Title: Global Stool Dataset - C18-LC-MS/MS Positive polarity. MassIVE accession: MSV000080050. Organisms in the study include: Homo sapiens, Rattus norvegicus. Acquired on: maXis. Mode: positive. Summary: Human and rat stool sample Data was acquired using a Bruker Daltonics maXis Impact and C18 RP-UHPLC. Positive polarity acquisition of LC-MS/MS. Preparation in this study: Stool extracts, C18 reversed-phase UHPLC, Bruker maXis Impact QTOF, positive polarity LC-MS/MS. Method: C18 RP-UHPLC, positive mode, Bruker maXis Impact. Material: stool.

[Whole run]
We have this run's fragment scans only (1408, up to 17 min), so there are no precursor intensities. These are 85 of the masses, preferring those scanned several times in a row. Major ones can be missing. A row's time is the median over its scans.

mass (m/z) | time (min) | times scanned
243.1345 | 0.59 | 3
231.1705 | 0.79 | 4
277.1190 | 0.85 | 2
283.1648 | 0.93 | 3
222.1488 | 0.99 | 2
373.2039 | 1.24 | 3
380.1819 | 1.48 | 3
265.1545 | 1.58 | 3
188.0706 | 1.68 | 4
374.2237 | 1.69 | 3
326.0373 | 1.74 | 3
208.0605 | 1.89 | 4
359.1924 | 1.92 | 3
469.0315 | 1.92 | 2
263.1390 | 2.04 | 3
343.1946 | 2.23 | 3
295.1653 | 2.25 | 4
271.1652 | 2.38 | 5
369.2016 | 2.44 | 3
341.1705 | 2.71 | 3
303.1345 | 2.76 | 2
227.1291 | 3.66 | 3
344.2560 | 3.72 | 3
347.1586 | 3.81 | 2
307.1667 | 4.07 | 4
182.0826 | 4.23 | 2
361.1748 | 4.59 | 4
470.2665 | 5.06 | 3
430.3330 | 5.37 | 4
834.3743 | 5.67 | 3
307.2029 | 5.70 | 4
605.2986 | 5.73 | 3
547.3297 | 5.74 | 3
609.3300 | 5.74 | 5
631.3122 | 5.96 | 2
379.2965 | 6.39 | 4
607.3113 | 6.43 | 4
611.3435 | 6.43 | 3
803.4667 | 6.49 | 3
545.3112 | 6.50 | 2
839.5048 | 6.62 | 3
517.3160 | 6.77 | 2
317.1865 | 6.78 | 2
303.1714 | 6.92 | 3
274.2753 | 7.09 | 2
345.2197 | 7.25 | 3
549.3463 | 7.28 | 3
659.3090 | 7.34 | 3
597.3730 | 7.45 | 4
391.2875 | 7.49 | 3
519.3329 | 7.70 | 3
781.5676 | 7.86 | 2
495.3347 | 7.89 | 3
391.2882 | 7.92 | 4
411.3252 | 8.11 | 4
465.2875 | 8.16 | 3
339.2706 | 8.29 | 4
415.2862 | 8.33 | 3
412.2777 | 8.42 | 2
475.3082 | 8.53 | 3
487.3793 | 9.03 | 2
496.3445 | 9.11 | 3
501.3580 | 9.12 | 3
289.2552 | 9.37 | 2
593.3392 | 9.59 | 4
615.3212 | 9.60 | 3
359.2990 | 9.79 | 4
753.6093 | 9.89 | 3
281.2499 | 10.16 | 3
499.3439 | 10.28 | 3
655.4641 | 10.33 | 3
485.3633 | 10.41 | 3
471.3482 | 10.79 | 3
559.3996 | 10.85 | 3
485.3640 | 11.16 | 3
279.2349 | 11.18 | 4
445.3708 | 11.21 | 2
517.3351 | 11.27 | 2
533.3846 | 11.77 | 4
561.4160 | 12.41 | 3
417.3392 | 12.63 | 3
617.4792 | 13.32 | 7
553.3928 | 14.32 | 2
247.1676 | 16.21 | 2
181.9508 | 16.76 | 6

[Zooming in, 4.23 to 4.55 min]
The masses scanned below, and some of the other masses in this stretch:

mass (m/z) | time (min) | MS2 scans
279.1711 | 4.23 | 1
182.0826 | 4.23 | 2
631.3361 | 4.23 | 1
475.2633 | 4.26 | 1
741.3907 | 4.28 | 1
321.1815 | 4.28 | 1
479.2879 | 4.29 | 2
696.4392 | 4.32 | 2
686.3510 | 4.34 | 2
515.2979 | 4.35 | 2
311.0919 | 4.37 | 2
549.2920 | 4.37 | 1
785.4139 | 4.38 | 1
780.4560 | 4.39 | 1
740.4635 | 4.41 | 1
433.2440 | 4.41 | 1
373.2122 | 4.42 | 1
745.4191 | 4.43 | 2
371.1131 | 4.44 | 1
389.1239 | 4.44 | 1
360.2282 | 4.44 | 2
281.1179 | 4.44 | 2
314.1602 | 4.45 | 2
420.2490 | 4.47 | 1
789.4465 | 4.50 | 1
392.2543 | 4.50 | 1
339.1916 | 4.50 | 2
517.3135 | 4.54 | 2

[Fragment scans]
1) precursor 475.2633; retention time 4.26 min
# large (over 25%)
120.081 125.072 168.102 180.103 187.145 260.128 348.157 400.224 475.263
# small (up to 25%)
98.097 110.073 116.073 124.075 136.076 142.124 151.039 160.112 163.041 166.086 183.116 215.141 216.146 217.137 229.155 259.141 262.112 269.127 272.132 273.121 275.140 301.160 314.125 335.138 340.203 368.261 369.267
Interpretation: By mass alone: 116.073 C5H10NO2+, 98.097 C6H12N+. No confident formula. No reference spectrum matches.

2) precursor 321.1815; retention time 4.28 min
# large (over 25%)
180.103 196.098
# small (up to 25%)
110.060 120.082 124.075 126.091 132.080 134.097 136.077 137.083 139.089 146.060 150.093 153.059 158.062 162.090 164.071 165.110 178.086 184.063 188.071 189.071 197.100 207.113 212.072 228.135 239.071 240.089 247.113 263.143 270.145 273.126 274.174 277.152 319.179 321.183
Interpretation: By mass alone: 139.089 C7H11N2O+. Candidate ion formulas, none certain: C17H25N2O4+, score 0.15. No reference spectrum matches.

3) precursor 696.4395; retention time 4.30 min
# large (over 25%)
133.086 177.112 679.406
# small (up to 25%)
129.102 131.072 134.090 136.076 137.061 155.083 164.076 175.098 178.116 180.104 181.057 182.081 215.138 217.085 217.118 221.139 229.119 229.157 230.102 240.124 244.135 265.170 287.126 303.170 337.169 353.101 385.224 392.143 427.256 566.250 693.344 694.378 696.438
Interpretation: [M+NH4]+ of C30H62O16, probably HO-PEG15-OH, OCCOCCOCCOCCOCCOCCOCCOCCOCCOCCOCCOCCOCCOCCOCCO. (p = 0.88). Likely class: Organooxygen compounds.
Annotated peaks: 131.072: C6H11O3+; 133.086: C6H13O3+; 137.061: C8H9O2+; 175.098: C8H15O4+; 177.112: C8H17O4+; 182.081: C9H12NO3+; 217.085: C13H13O3+; 221.139: C10H21O5+; 230.102: C10H16NO5+; 240.124: C12H18NO4+; 244.135: C15H18NO2+; 287.126: C17H19O4+; 696.438: C30H66NO16+ (precursor)
Ranked candidates for C30H62O16 [M+NH4]+: HO-PEG15-OH, OCCOCCOCCOCCOCCOCCOCCOCCOCCOCCOCCOCCOCCOCCOCCO, p=88%; other, p=12%

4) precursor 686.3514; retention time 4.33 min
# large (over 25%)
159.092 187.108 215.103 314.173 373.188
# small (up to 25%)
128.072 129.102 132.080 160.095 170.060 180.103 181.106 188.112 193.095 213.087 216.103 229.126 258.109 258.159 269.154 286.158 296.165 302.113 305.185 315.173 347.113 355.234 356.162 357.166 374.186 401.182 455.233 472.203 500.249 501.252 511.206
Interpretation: No confident formula. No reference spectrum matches.

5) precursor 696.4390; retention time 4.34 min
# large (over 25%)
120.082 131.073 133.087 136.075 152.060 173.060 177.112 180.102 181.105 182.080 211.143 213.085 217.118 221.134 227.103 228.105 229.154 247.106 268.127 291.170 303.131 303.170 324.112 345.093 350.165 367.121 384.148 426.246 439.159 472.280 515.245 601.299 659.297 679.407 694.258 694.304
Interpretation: Ion formula probably C30H66NO16+. A better scan would help confirm this. (p = 0.72).
Annotated peaks: 133.087: C6H13O3+; 173.060: C11H9O2+; 177.112: C8H17O4+; 221.134: C17H17+; 228.105: C14H14NO2+; 303.131: C10H23O10+; 324.112: C15H18NO7+; 350.165: C18H24NO6+

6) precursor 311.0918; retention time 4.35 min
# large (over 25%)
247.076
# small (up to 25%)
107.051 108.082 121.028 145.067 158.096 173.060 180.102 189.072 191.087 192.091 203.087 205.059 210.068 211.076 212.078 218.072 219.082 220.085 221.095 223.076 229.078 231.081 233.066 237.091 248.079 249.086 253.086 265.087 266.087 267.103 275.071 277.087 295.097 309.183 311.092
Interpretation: Ion C18H15O5+, likely [M+H]+ of C18H14O5; structure open. (p = 0.87).
Annotated peaks: 107.051: C7H7O+; 121.028: C7H5O2+; 145.067: C10H9O+; 211.076: C14H11O2+; 219.082: C16H11O+; 231.081: C17H11O+; 237.091: C16H13O2+; 247.076: C17H11O2+; 253.086: C16H13O3+; 265.087: C17H13O3+; 275.071: C18H11O3+; 311.092: C18H15O5+ (precursor)

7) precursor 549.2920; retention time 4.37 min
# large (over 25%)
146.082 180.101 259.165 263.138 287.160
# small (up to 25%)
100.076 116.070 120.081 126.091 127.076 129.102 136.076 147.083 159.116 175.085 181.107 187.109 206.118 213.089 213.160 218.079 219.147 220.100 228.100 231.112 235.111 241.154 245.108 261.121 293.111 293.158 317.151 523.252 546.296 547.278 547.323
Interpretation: By mass alone: 146.082 C6H12NO3+, 116.070 C5H10NO2+. No confident formula. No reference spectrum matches.

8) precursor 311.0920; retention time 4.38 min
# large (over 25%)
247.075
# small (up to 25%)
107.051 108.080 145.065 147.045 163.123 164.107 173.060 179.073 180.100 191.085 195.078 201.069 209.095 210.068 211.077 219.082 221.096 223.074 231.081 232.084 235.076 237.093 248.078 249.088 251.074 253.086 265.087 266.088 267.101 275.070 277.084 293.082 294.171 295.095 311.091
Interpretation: Ion C18H15O5+, likely [M+H]+ of C18H14O5; structure open. (p = 0.85).
Annotated peaks: 107.051: C7H7O+; 145.065: C10H9O+; 173.060: C11H9O2+; 191.085: C15H11+; 201.069: C16H9+; 209.095: C15H13O+; 211.077: C14H11O2+; 219.082: C16H11O+; 221.096: C16H13O+; 223.074: C15H11O2+; 231.081: C17H11O+; 235.076: C16H11O2+; 237.093: C16H13O2+; 247.075: C17H11O2+; 251.074: C16H11O3+; 253.086: C16H13O3+; 265.087: C17H13O3+; 267.101: C17H15O3+; 275.070: C18H11O3+; 293.082: C18H13O4+; 311.091: C18H15O5+ (precursor)

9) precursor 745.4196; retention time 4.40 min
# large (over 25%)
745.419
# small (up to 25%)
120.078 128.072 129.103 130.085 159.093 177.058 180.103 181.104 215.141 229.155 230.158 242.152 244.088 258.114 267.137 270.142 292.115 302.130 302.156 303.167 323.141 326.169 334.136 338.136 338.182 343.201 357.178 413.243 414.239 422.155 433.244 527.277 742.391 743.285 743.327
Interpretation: No confident formula. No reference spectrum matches.

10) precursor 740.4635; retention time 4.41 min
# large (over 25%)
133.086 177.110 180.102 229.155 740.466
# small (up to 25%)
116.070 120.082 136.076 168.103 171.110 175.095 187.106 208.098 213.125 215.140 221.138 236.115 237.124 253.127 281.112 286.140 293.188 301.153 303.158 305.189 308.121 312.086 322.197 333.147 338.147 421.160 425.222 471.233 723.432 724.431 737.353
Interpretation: Ion formula probably C32H70NO17+. A better scan would help confirm this. (p = 0.71).
Annotated peaks: 133.086: C6H13O3+; 168.103: C9H14NO2+; 208.098: C11H14NO3+; 221.138: C10H21O5+; 236.115: C9H18NO6+; 301.153: C11H25O9+; 303.158: C18H23O4+; 305.189: C22H25O+; 333.147: C22H21O3+; 338.147: C13H24NO9+; 724.431: C31H66NO17+; 740.466: C32H70NO17+ (precursor)

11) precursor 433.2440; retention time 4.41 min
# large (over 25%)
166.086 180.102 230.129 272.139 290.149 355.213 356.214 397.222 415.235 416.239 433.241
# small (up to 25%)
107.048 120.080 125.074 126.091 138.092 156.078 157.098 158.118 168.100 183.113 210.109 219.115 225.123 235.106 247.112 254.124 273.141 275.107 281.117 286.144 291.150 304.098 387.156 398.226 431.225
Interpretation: Losses from the precursor: H2O to 415.235, 2 H2O to 397.222. By mass alone: 125.074 C6H9N2O+. Candidate ion formulas, none certain: C17H33N6O7+, score 0.26. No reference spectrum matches.

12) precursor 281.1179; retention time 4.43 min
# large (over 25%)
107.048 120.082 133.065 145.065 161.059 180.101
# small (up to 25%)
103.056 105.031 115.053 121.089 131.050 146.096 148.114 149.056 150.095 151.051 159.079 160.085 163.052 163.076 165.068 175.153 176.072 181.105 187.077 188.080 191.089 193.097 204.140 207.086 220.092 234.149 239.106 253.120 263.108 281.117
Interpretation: Losses from the precursor: H2O to 263.108, C2H2O to 239.106. Candidate ion formulas, none certain: C13H18ClN4O+, score 0.09. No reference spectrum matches.

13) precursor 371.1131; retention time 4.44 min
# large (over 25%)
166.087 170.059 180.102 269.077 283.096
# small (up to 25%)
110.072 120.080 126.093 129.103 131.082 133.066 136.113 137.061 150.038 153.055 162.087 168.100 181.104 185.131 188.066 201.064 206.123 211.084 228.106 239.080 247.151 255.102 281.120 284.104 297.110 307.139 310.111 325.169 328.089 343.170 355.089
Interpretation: Losses from the precursor: C2H2O3 to 297.110. By mass alone: 136.113 C9H14N+. No confident formula. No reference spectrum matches.

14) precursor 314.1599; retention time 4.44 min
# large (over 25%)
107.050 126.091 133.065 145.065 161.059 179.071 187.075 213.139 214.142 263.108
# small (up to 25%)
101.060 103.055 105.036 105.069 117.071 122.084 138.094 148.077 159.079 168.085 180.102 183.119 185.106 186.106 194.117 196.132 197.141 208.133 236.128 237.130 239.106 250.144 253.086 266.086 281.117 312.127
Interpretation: Losses from the precursor: CH2O2 + H2O to 250.144. By mass alone: 138.094 C8H12NO+. No confident formula. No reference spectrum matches.

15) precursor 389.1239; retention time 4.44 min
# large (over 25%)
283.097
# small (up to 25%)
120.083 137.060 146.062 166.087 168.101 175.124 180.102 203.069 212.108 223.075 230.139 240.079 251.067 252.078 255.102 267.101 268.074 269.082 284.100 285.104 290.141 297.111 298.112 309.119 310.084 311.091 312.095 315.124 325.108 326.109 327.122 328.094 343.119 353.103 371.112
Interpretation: Ion C20H21O8+, likely [M+H]+ of C20H20O8; structure open. (p = 0.79).
Annotated peaks: 255.102: C16H15O3+; 267.101: C17H15O3+; 283.097: C17H15O4+; 297.111: C18H17O4+; 311.091: C18H15O5+; 315.124: C18H19O5+; 325.108: C19H17O5+; 343.119: C19H19O6+; 353.103: C20H17O6+

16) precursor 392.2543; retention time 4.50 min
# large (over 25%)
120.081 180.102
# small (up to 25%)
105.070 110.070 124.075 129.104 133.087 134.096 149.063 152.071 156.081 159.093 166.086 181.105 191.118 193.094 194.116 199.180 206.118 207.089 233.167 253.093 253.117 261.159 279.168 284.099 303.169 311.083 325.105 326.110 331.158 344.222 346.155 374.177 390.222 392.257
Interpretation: Ion formula probably C21H34N3O4+. Another ion of the same compound would help confirm this. (p = 0.62).
Annotated peaks: 105.070: C8H9+; 120.081: C8H10N+; 124.075: C7H10NO+; 129.104: C6H13N2O+; 134.096: C9H12N+; 152.071: C8H10NO2+; 156.081: C11H10N+; 159.093: C10H11N2+; 166.086: C9H12NO2+; 191.118: C11H15N2O+; 194.116: C6H16N3O4+; 199.180: C11H23N2O+; 206.118: C12H16NO2+; 233.167: C14H21N2O+; 253.117: C12H17N2O4+; 261.159: C15H21N2O2+; 303.169: C17H23N2O3+; 392.257: C21H34N3O4+ (precursor)

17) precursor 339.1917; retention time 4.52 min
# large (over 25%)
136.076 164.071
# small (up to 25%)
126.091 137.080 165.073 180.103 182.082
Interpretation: Candidate ion formulas, none certain: C17H27N2O5+, score 0.17. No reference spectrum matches.

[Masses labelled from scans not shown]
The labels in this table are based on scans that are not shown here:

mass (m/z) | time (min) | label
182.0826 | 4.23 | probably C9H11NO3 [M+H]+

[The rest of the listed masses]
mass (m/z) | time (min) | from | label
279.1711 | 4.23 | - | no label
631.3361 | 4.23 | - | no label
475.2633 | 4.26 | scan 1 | no label
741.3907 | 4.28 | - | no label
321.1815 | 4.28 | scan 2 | no label
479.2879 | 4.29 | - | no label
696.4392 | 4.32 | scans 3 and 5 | likely HO-PEG15-OH, C30H62O16 [M+NH4]+, usually a lab contaminant
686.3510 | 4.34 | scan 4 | no label
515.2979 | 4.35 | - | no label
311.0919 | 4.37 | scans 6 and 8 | probably C18H14O5 [M+H]+
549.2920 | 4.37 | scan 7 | no label
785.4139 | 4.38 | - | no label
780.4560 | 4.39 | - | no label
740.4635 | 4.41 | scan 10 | tentatively C32H70NO17+, in a PEG-type series, so probably a contaminant
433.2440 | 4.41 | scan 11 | no label
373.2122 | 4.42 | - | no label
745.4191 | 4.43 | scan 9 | no label
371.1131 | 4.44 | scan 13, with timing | probably [M+H-H2O]+ of the molecule that gives 389.1239 (C20H20O8)
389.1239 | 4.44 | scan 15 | probably C20H20O8 [M+H]+
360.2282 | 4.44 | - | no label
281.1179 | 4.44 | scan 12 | no label
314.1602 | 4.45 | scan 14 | no label
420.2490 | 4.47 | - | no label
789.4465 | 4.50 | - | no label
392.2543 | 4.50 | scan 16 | tentatively C21H34N3O4+
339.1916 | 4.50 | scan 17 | no label
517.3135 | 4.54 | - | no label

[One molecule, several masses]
- At 4.44 min, 2 masses probably come from one molecule, C20H20O8: 389.1239 [M+H]+ and 371.1131 [M+H-H2O]+.